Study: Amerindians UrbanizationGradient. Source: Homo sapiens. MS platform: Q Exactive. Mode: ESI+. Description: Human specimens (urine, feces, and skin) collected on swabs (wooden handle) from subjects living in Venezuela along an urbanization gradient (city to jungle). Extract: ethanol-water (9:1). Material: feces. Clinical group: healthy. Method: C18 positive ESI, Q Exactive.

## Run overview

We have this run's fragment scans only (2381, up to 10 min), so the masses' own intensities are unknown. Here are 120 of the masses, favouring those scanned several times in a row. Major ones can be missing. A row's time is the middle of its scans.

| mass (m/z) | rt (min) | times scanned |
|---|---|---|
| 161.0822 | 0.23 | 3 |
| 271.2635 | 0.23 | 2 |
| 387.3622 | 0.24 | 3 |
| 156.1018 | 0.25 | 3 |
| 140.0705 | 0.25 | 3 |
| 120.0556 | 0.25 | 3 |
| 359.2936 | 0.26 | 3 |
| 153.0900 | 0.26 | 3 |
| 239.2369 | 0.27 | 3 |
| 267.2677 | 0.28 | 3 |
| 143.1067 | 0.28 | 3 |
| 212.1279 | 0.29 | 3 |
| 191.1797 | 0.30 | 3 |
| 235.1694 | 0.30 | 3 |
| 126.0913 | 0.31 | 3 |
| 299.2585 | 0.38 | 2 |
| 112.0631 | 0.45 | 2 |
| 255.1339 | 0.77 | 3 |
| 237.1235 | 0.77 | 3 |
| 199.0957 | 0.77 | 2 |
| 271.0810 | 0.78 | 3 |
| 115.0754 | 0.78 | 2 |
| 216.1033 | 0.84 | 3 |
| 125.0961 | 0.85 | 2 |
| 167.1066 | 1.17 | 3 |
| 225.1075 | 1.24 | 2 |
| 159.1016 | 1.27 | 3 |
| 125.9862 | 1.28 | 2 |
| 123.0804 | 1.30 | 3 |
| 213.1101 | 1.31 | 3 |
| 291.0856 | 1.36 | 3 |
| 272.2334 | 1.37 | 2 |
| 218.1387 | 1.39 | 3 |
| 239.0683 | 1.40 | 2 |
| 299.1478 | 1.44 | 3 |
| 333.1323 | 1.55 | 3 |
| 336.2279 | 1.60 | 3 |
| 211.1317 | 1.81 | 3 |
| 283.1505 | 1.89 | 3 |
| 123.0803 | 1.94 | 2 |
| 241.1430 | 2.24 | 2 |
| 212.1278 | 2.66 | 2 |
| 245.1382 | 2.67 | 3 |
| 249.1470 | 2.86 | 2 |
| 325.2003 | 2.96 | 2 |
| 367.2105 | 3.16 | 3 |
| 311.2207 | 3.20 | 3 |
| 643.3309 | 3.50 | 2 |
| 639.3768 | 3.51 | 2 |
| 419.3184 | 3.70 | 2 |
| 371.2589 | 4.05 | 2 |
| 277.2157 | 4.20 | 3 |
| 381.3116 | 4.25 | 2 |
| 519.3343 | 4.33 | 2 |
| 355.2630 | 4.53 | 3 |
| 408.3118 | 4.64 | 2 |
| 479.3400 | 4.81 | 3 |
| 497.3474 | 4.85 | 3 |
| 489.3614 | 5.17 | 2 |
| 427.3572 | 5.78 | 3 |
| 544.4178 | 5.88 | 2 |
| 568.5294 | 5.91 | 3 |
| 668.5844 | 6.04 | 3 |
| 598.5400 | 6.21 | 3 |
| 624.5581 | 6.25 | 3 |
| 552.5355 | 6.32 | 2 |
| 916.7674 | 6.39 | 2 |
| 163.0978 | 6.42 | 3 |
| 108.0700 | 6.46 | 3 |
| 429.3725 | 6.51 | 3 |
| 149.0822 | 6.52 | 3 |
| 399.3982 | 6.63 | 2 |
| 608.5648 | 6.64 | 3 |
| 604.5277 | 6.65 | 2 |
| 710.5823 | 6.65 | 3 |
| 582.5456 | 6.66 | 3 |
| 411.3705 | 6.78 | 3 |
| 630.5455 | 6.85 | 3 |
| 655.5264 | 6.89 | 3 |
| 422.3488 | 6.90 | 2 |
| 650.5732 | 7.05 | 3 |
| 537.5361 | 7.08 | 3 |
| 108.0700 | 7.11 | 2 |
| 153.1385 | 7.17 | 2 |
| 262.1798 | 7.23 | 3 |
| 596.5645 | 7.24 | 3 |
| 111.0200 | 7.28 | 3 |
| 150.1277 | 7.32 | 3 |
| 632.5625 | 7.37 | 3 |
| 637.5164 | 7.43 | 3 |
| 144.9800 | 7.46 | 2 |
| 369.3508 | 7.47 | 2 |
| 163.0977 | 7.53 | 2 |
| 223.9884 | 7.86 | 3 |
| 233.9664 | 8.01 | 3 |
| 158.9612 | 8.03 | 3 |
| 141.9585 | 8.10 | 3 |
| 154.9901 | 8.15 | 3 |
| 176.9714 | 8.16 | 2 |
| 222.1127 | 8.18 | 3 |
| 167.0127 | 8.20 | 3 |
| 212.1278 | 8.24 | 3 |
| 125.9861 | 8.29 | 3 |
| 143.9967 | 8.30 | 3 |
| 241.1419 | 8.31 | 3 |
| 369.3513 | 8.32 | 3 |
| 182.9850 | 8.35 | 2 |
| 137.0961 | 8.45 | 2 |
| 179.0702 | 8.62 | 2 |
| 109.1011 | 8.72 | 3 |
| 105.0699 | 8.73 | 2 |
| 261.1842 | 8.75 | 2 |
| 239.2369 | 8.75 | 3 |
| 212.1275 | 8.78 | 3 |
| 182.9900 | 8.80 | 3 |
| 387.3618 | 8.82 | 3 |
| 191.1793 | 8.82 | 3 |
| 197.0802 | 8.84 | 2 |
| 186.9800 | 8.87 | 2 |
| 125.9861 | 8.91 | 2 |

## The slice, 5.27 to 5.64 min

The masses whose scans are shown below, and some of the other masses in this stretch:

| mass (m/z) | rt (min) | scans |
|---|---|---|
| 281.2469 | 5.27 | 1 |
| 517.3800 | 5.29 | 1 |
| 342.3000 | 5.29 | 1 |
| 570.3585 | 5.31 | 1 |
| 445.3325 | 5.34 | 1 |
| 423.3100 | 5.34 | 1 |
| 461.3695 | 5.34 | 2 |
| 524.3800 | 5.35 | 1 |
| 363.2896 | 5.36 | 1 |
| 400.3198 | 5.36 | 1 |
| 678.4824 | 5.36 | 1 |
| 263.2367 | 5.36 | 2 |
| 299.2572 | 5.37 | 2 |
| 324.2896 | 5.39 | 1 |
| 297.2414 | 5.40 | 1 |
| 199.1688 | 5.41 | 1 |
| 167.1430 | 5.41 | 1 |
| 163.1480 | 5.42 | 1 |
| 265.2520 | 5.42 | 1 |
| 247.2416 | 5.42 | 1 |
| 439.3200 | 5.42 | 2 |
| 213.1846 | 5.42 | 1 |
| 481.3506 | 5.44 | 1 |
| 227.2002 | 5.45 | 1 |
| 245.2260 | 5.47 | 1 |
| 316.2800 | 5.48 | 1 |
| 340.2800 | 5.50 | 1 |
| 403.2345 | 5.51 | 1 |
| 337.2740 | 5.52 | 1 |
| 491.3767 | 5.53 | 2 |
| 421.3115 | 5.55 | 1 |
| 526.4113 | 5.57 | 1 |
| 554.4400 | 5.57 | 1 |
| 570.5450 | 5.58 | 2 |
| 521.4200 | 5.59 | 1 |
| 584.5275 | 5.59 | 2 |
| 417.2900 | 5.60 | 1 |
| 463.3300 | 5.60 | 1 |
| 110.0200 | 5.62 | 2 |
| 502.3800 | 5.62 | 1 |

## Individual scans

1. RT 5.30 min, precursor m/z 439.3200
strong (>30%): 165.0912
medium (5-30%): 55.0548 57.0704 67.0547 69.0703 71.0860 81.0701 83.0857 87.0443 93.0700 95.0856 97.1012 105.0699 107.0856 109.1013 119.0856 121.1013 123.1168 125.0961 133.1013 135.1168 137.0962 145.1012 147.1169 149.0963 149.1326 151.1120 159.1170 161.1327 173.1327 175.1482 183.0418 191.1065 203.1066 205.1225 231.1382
Ion formula C29H43O3+; adduct and structure open. Confidence 1.00.
Ranked candidates:
- CC(=CCCC(C)=CCCC1(C)CCc2c(C)c(O)c(C)c(C)c2O1)CCC=C(CO)CO as [M+H-H2O]+: 0.15
- CC(=CCCC(C)=CCCC1(C)CCc2c(C)c(O)c(C)c(C)c2O1)CCC=C1COC1 as [M+H]+: 0.04
- CC(=CCCC(C)=CCCC(C)(O)CCc1c(C)c(O)c(C)c(C)c1O)CCC=C1COC1 as [M+H-H2O]+: 0.04
- not listed: 0.77
Assigned peaks:
- 55.0548 C4H7+
- 57.0704 C4H9+
- 67.0547 C5H7+
- 69.0703 C5H9+
- 71.0860 C5H11+
- 81.0701 C6H9+
- 83.0857 C6H11+
- 87.0443 C4H7O2+
- 93.0700 C7H9+
- 95.0856 C7H11+
- 97.1012 C7H13+
- 105.0699 C8H9+
- 107.0856 C8H11+
- 109.1013 C8H13+
- 119.0856 C9H11+
- 123.1168 C9H15+
- 125.0961 C8H13O+
- 137.0962 C9H13O+
- 145.1012 C11H13+
- 147.1169 C11H15+
- 149.0963 C10H13O+
- 149.1326 C11H17+
- 151.1120 C10H15O+
- 159.1170 C12H15+
- 161.1327 C12H17+
- 165.0912 C10H13O2+
- 173.1327 C13H17+
- 175.1482 C13H19+
- 191.1065 C12H15O2+
- 203.1066 C13H15O2+
- 205.1225 C13H17O2+
- 231.1382 C15H19O2+

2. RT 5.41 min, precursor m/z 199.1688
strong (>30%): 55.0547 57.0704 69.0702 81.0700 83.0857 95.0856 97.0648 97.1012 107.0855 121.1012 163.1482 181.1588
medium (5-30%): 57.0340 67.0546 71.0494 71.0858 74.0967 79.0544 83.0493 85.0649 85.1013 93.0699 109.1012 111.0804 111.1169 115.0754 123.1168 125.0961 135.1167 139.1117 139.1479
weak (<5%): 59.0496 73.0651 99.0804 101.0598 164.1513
Ion formula C12H23O2+; adduct and structure open. Confidence 1.00.
Assigned peaks:
- 55.0547 C4H7+ (loss of C8H16O2)
- 57.0340 C3H5O+ (loss of C9H18O)
- 57.0704 C4H9+ (loss of C8H14O2)
- 59.0496 C3H7O+ (loss of C9H16O)
- 67.0546 C5H7+ (loss of C7H16O2)
- 69.0702 C5H9+ (loss of C7H14O2)
- 71.0494 C4H7O+ (loss of C8H16O)
- 71.0858 C5H11+ (loss of C7H12O2)
- 73.0651 C4H9O+ (loss of C8H14O)
- 79.0544 C6H7+
- 81.0700 C6H9+ (loss of C6H14O2)
- 83.0493 C5H7O+ (loss of C7H16O)
- 83.0857 C6H11+ (loss of C6H12O2)
- 85.0649 C5H9O+ (loss of C7H14O)
- 85.1013 C6H13+ (loss of C6H10O2)
- 93.0699 C7H9+
- 95.0856 C7H11+ (loss of C5H12O2)
- 97.0648 C6H9O+ (loss of C6H14O)
- 97.1012 C7H13+ (loss of C5H10O2)
- 99.0804 C6H11O+ (loss of C6H12O)
- 101.0598 C5H9O2+ (loss of C7H14)
- 107.0855 C8H11+
- 109.1012 C8H13+ (loss of C4H10O2)
- 111.0804 C7H11O+ (loss of C5H12O)
- 111.1169 C8H15+ (loss of C4H8O2)
- 115.0754 C6H11O2+ (loss of C6H12)
- 123.1168 C9H15+ (loss of C3H8O2)
- 125.0961 C8H13O+ (loss of C4H10O)
- 139.1117 C9H15O+ (loss of C3H8O)
- 139.1479 C10H19+ (loss of C2H4O2)
- 163.1482 C12H19+ (loss of 2 H2O)
- 181.1588 C12H21O+ (loss of H2O)

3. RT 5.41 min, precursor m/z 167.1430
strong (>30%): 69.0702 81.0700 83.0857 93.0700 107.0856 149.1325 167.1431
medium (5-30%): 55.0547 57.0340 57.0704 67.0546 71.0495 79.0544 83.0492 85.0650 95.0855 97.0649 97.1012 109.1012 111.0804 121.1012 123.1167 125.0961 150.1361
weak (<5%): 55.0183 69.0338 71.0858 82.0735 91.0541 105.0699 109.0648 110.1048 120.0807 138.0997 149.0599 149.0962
Ion formula C11H19O+; adduct and structure open. Confidence 1.00.
Assigned peaks:
- 55.0547 C4H7+ (loss of C7H12O)
- 57.0340 C3H5O+ (loss of C8H14)
- 57.0704 C4H9+ (loss of C7H10O)
- 67.0546 C5H7+ (loss of C6H12O)
- 69.0702 C5H9+ (loss of C6H10O)
- 71.0495 C4H7O+ (loss of C7H12)
- 79.0544 C6H7+ (loss of C5H12O)
- 81.0700 C6H9+ (loss of C5H10O)
- 83.0492 C5H7O+ (loss of C6H12)
- 83.0857 C6H11+ (loss of C5H8O)
- 85.0650 C5H9O+ (loss of C6H10)
- 93.0700 C7H9+ (loss of C4H10O)
- 95.0855 C7H11+ (loss of C4H8O)
- 97.0649 C6H9O+ (loss of C5H10)
- 97.1012 C7H13+ (loss of C4H6O)
- 107.0856 C8H11+ (loss of C3H8O)
- 109.0648 C7H9O+ (loss of C4H10)
- 109.1012 C8H13+ (loss of C3H6O)
- 111.0804 C7H11O+ (loss of C4H8)
- 123.1167 C9H15+ (loss of C2H4O)
- 125.0961 C8H13O+ (loss of C3H6)
- 149.1325 C11H17+ (loss of H2O)
- 167.1431 precursor

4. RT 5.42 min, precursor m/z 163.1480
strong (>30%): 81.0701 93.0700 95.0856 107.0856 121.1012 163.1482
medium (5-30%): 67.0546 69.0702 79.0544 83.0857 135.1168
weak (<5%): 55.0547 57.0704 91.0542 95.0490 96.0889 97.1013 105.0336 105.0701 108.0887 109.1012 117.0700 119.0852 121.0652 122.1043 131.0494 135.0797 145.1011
Ion formula C12H19+; adduct and structure open. Confidence 1.00.
Assigned peaks:
- 55.0547 C4H7+ (loss of C8H12)
- 67.0546 C5H7+ (loss of C7H12)
- 69.0702 C5H9+ (loss of C7H10)
- 79.0544 C6H7+ (loss of C6H12)
- 81.0701 C6H9+ (loss of C6H10)
- 83.0857 C6H11+ (loss of C6H8)
- 91.0542 C7H7+ (loss of C5H12)
- 93.0700 C7H9+ (loss of C5H10)
- 95.0856 C7H11+ (loss of C5H8)
- 107.0856 C8H11+ (loss of C4H8)
- 163.1482 precursor

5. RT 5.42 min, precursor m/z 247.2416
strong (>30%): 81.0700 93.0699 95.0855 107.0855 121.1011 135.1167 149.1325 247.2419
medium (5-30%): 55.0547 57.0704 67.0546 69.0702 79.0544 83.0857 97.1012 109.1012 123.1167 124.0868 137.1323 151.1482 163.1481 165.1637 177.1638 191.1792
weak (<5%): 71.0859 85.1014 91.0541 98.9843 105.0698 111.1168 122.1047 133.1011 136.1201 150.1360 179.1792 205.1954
Ion formula C18H31+; adduct and structure open. Confidence 1.00.
Assigned peaks:
- 55.0547 C4H7+ (loss of C14H24)
- 57.0704 C4H9+ (loss of C14H22)
- 67.0546 C5H7+ (loss of C13H24)
- 69.0702 C5H9+ (loss of C13H22)
- 71.0859 C5H11+ (loss of C13H20)
- 79.0544 C6H7+ (loss of C12H24)
- 81.0700 C6H9+ (loss of C12H22)
- 83.0857 C6H11+ (loss of C12H20)
- 91.0541 C7H7+ (loss of C11H24)
- 93.0699 C7H9+ (loss of C11H22)
- 95.0855 C7H11+ (loss of C11H20)
- 97.1012 C7H13+ (loss of C11H18)
- 107.0855 C8H11+ (loss of C10H20)
- 109.1012 C8H13+ (loss of C10H18)
- 111.1168 C8H15+ (loss of C10H16)
- 123.1167 C9H15+ (loss of C9H16)
- 137.1323 C10H17+ (loss of C8H14)
- 149.1325 C11H17+ (loss of C7H14)
- 151.1482 C11H19+ (loss of C7H12)
- 163.1481 C12H19+ (loss of C6H12)
- 165.1637 C12H21+ (loss of C6H10)
- 177.1638 C13H21+ (loss of C5H10)
- 191.1792 C14H23+ (loss of C4H8)
- 205.1954 C15H25+ (loss of C3H6)
- 247.2419 precursor

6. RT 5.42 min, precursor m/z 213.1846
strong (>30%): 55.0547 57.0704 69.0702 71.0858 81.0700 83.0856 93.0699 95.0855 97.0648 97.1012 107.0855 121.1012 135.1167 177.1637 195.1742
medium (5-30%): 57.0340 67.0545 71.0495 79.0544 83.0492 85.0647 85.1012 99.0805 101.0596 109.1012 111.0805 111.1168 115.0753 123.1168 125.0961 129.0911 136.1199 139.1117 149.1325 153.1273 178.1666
Ion formula C13H25O2+; adduct and structure open. Confidence 1.00.
Ranked candidates:
- 13-Hydroxytridecanoic acid, O=C(O)CCCCCCCCCCCCO as [M+H-H2O]+: 0.04
- delta-Tridecalactone, CCCCCCCCC1CCCC(=O)O1 as [M+H]+: 0.04
- 8-hydroxytridecanoic acid, CCCCCC(O)CCCCCCC(=O)O as [M+H-H2O]+: 0.03
- not listed: 0.89
Assigned peaks:
- 55.0547 C4H7+ (loss of C9H18O2)
- 57.0340 C3H5O+ (loss of C10H20O)
- 57.0704 C4H9+ (loss of C9H16O2)
- 67.0545 C5H7+ (loss of C8H18O2)
- 69.0702 C5H9+ (loss of C8H16O2)
- 71.0495 C4H7O+ (loss of C9H18O)
- 71.0858 C5H11+ (loss of C8H14O2)
- 79.0544 C6H7+
- 81.0700 C6H9+ (loss of C7H16O2)
- 83.0492 C5H7O+ (loss of C8H18O)
- 83.0856 C6H11+ (loss of C7H14O2)
- 85.0647 C5H9O+ (loss of C8H16O)
- 85.1012 C6H13+ (loss of C7H12O2)
- 93.0699 C7H9+
- 95.0855 C7H11+ (loss of C6H14O2)
- 97.0648 C6H9O+ (loss of C7H16O)
- 97.1012 C7H13+ (loss of C6H12O2)
- 99.0805 C6H11O+ (loss of C7H14O)
- 101.0596 C5H9O2+ (loss of C8H16)
- 107.0855 C8H11+
- 109.1012 C8H13+ (loss of C5H12O2)
- 111.0805 C7H11O+ (loss of C6H14O)
- 111.1168 C8H15+ (loss of C5H10O2)
- 115.0753 C6H11O2+ (loss of C7H14)
- 123.1168 C9H15+ (loss of C4H10O2)
- 125.0961 C8H13O+ (loss of C5H12O)
- 129.0911 C7H13O2+ (loss of C6H12)
- 139.1117 C9H15O+ (loss of C4H10O)
- 149.1325 C11H17+
- 153.1273 C10H17O+ (loss of C3H8O)
- 177.1637 C13H21+ (loss of 2 H2O)
- 195.1742 C13H23O+ (loss of H2O)

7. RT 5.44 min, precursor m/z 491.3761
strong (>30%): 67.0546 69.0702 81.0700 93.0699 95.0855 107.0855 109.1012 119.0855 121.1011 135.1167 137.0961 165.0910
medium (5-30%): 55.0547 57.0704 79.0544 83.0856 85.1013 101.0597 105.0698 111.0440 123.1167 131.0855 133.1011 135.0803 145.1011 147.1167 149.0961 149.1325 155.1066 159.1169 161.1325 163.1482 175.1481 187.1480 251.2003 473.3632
Ion formula C30H51O5+; adduct and structure open. Confidence 1.00.
Assigned peaks:
- 55.0547 C4H7+
- 57.0704 C4H9+
- 67.0546 C5H7+
- 69.0702 C5H9+
- 79.0544 C6H7+
- 81.0700 C6H9+
- 83.0856 C6H11+
- 85.1013 C6H13+
- 93.0699 C7H9+
- 95.0855 C7H11+
- 101.0597 C5H9O2+
- 105.0698 C8H9+
- 107.0855 C8H11+
- 109.1012 C8H13+
- 111.0440 C6H7O2+
- 119.0855 C9H11+
- 123.1167 C9H15+
- 131.0855 C10H11+
- 135.0803 C9H11O+
- 137.0961 C9H13O+
- 145.1011 C11H13+
- 147.1167 C11H15+
- 149.0961 C10H13O+
- 149.1325 C11H17+
- 155.1066 C9H15O2+
- 159.1169 C12H15+
- 161.1325 C12H17+
- 163.1482 C12H19+
- 165.0910 C10H13O2+
- 175.1481 C13H19+
- 187.1480 C14H19+
- 251.2003 C16H27O2+
- 473.3632 C30H49O4+ (loss of H2O)

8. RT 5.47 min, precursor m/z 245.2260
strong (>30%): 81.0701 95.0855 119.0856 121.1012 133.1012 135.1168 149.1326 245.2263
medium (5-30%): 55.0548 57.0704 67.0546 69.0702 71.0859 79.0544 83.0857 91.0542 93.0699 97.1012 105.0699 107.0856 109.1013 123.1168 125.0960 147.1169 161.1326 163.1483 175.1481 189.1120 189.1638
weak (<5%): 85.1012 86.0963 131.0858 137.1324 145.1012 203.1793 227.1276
Ion formula C18H29+; adduct and structure open. Confidence 1.00.
Assigned peaks:
- 55.0548 C4H7+ (loss of C14H22)
- 57.0704 C4H9+ (loss of C14H20)
- 67.0546 C5H7+ (loss of C13H22)
- 69.0702 C5H9+ (loss of C13H20)
- 71.0859 C5H11+ (loss of C13H18)
- 79.0544 C6H7+ (loss of C12H22)
- 81.0701 C6H9+ (loss of C12H20)
- 83.0857 C6H11+ (loss of C12H18)
- 85.1012 C6H13+ (loss of C12H16)
- 91.0542 C7H7+ (loss of C11H22)
- 93.0699 C7H9+ (loss of C11H20)
- 95.0855 C7H11+ (loss of C11H18)
- 97.1012 C7H13+ (loss of C11H16)
- 105.0699 C8H9+ (loss of C10H20)
- 107.0856 C8H11+ (loss of C10H18)
- 109.1013 C8H13+ (loss of C10H16)
- 119.0856 C9H11+ (loss of C9H18)
- 123.1168 C9H15+ (loss of C9H14)
- 131.0858 C10H11+ (loss of C8H18)
- 137.1324 C10H17+ (loss of C8H12)
- 145.1012 C11H13+ (loss of C7H16)
- 147.1169 C11H15+ (loss of C7H14)
- 149.1326 C11H17+ (loss of C7H12)
- 161.1326 C12H17+ (loss of C6H12)
- 163.1483 C12H19+ (loss of C6H10)
- 175.1481 C13H19+ (loss of C5H10)
- 189.1638 C14H21+ (loss of C4H8)
- 203.1793 C15H23+ (loss of C3H6)
- 245.2263 precursor

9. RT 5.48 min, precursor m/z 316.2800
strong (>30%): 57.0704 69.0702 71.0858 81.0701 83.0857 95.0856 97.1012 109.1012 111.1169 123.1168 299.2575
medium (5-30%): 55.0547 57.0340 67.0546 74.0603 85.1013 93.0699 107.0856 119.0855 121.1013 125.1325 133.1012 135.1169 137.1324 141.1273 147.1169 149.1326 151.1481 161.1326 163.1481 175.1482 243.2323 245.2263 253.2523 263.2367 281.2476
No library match. No confident formula. Low-mass fragments fit 125.1325 C9H17+, 111.1169 C8H15+, 109.1012 C8H13+, 107.0856 C8H11+, 97.1012 C7H13+, 95.0856 C7H11+, 93.0699 C7H9+, 85.1013 C6H13+, 83.0857 C6H11+, 81.0701 C6H9+, 74.0603 C3H8NO+, 71.0858 C5H11+, 69.0702 C5H9+, 67.0546 C5H7+, 57.0704 C4H9+, 57.0340 C3H5O+, 55.0547 C4H7+.

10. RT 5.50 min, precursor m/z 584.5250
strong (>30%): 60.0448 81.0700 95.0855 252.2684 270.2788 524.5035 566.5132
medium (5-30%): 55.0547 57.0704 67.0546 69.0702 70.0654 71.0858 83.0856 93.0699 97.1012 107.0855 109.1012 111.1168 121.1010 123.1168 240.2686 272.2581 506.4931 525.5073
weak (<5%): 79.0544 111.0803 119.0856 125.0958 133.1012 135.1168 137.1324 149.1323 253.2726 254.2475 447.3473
Ion formula C35H70NO5+; adduct and structure open. Confidence 0.99.
Assigned peaks:
- 55.0547 C4H7+
- 57.0704 C4H9+
- 60.0448 C2H6NO+
- 67.0546 C5H7+
- 69.0702 C5H9+
- 70.0654 C4H8N+
- 71.0858 C5H11+
- 81.0700 C6H9+
- 83.0856 C6H11+
- 93.0699 C7H9+
- 95.0855 C7H11+
- 97.1012 C7H13+
- 107.0855 C8H11+
- 109.1012 C8H13+
- 111.1168 C8H15+
- 123.1168 C9H15+
- 240.2686 C16H34N+
- 252.2684 C17H34N+
- 270.2788 C17H36NO+
- 272.2581 C16H34NO2+
- 506.4931 C33H64NO2+ (loss of C2H6O3)
- 524.5035 C33H66NO3+ (loss of C2H4O2)
- 566.5132 C35H68NO4+ (loss of H2O)

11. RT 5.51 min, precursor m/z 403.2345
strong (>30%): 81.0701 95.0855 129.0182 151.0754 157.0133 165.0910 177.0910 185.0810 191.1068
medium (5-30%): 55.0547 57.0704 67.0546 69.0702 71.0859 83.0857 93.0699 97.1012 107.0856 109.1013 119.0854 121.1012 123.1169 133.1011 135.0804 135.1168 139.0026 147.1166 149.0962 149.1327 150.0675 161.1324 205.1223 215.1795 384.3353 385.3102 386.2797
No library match. No confident formula. Low-mass fragments fit 161.1324 C12H17+, 149.1327 C11H17+, 147.1166 C11H15+, 123.1169 C9H15+, 119.0854 C9H11+, 109.1013 C8H13+, 107.0856 C8H11+, 97.1012 C7H13+, 95.0855 C7H11+, 93.0699 C7H9+, 83.0857 C6H11+, 81.0701 C6H9+, 71.0859 C5H11+, 69.0702 C5H9+, 67.0546 C5H7+, 57.0704 C4H9+, 55.0547 C4H7+.

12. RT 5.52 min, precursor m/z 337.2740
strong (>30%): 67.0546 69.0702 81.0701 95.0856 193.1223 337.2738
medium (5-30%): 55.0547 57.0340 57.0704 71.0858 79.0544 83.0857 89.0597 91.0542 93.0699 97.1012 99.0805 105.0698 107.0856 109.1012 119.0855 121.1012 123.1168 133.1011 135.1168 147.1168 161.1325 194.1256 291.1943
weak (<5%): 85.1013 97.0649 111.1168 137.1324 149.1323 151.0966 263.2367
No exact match. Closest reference: FA 18:1;O methyl ester ([M+H-H2O]+ 295.2632), shifted by +42.0106 (+C2H2O). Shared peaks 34, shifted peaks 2. That gives C21H37O3+. Treat the relationship as a lead only.
Assigned peaks:
- 55.0547 C4H7+
- 57.0704 C4H9+
- 67.0546 C5H7+
- 69.0702 C5H9+
- 71.0858 C5H11+
- 79.0544 C6H7+
- 81.0701 C6H9+
- 83.0857 C6H11+
- 85.1013 C6H13+
- 91.0542 C7H7+
- 93.0699 C7H9+
- 95.0856 C7H11+
- 97.0649 C6H9O+
- 97.1012 C7H13+
- 99.0805 C6H11O+
- 105.0698 C8H9+
- 107.0856 C8H11+
- 109.1012 C8H13+
- 111.1168 C8H15+
- 119.0855 C9H11+
- 123.1168 C9H15+
- 137.1324 C10H17+
- 147.1168 C11H15+ (loss of C10H22O3)
- 149.1323 C11H17+ (loss of C10H20O3)
- 161.1325 C12H17+ (loss of C9H20O3)
- 193.1223 C12H17O2+ (loss of C9H20O)
- 263.2367 C18H31O+ (loss of C3H6O2)
- 337.2738 precursor

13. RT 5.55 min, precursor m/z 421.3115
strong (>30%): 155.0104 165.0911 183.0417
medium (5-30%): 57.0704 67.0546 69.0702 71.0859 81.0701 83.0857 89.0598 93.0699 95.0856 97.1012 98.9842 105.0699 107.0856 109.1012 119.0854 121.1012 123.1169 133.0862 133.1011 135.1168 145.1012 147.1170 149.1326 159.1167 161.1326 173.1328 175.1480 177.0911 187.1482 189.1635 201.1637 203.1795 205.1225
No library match. No confident formula. Low-mass fragments fit 173.1328 C13H17+, 161.1326 C12H17+, 159.1167 C12H15+, 149.1326 C11H17+, 147.1170 C11H15+, 145.1012 C11H13+, 123.1169 C9H15+, 119.0854 C9H11+, 109.1012 C8H13+, 107.0856 C8H11+, 105.0699 C8H9+, 97.1012 C7H13+, 95.0856 C7H11+, 93.0699 C7H9+, 89.0598 C4H9O2+, 83.0857 C6H11+, 81.0701 C6H9+, 71.0859 C5H11+, 69.0702 C5H9+, 67.0546 C5H7+, 57.0704 C4H9+.

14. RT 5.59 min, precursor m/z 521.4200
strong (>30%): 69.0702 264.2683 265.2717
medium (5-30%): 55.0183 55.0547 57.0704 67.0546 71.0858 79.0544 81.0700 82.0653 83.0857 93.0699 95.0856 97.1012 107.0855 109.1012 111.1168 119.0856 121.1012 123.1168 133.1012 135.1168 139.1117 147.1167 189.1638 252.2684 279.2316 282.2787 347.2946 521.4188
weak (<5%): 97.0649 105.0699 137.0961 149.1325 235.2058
Ion formula C32H57O5+; adduct and structure open. Confidence 0.93.
Assigned peaks:
- 55.0183 C3H3O+
- 55.0547 C4H7+
- 57.0704 C4H9+
- 67.0546 C5H7+
- 69.0702 C5H9+
- 71.0858 C5H11+
- 79.0544 C6H7+
- 81.0700 C6H9+
- 83.0857 C6H11+
- 93.0699 C7H9+
- 95.0856 C7H11+
- 97.0649 C6H9O+
- 97.1012 C7H13+
- 105.0699 C8H9+
- 107.0855 C8H11+
- 109.1012 C8H13+
- 111.1168 C8H15+
- 119.0856 C9H11+
- 123.1168 C9H15+
- 137.0961 C9H13O+
- 139.1117 C9H15O+
- 147.1167 C11H15+
- 149.1325 C11H17+
- 189.1638 C14H21+
- 235.2058 C16H27O+
- 279.2316 C18H31O2+
- 347.2946 C23H39O2+ (loss of C9H18O3)
- 521.4188 precursor

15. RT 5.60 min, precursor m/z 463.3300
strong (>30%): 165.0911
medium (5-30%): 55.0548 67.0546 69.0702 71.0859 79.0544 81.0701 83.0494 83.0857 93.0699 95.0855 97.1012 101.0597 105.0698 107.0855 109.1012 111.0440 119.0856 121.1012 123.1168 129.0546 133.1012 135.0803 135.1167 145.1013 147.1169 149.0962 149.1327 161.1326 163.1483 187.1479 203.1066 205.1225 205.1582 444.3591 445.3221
Best ion formula, uncertain: C28H44N2NaO2+. This ion alone may not settle the call. Confidence 0.67.
Assigned peaks:
- 55.0548 C4H7+
- 67.0546 C5H7+
- 69.0702 C5H9+
- 71.0859 C5H11+
- 79.0544 C6H7+
- 81.0701 C6H9+
- 83.0494 C5H7O+
- 83.0857 C6H11+
- 93.0699 C7H9+
- 95.0855 C7H11+
- 97.1012 C7H13+
- 101.0597 C5H9O2+
- 105.0698 C8H9+
- 107.0855 C8H11+
- 109.1012 C8H13+
- 111.0440 C6H7O2+
- 119.0856 C9H11+
- 123.1168 C9H15+
- 129.0546 C7H8NNa+•
- 135.0803 C9H11O+
- 145.1013 C11H13+
- 147.1169 C11H15+
- 149.0962 C10H13O+
- 149.1327 C11H17+
- 161.1326 C12H17+
- 163.1483 C12H19+
- 165.0911 C10H13O2+
- 187.1479 C14H19+
- 203.1066 C13H15O2+
- 205.1225 C13H17O2+
- 205.1582 C14H21O+

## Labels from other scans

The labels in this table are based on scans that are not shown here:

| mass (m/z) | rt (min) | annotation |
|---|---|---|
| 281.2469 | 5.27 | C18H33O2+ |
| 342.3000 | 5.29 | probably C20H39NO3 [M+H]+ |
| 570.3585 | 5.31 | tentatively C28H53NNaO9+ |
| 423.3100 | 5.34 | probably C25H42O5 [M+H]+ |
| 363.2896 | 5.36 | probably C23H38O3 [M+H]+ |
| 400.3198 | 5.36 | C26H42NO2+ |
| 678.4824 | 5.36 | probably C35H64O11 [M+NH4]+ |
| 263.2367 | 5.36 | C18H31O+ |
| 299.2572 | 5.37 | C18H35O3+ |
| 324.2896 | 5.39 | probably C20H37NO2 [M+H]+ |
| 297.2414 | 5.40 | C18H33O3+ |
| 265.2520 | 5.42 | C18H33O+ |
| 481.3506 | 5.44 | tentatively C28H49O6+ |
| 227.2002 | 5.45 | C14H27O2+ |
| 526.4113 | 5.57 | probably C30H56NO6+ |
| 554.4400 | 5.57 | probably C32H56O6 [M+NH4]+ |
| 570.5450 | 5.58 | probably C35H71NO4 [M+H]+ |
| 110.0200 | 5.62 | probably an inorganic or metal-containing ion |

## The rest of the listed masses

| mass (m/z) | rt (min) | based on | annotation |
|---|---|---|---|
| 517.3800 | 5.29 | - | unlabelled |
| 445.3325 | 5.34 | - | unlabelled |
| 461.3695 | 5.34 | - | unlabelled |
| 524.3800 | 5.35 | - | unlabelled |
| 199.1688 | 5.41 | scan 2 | C12H23O2+ |
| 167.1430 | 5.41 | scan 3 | C11H19O+ |
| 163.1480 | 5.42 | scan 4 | C12H19+ |
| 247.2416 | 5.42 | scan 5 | C18H31+ |
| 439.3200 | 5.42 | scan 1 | C29H43O3+ |
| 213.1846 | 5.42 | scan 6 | C13H25O2+ |
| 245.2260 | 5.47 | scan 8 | C18H29+ |
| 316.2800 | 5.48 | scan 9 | unlabelled |
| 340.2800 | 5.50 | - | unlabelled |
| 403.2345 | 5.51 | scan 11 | unlabelled |
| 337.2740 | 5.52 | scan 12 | C21H37O3+ |
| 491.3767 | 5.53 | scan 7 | C30H51O5+ |
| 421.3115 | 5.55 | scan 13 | unlabelled |
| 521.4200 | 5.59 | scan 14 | C32H57O5+ |
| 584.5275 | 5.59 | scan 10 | C35H70NO5+ |
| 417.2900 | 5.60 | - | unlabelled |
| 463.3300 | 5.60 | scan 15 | tentatively C28H44N2NaO2+ |
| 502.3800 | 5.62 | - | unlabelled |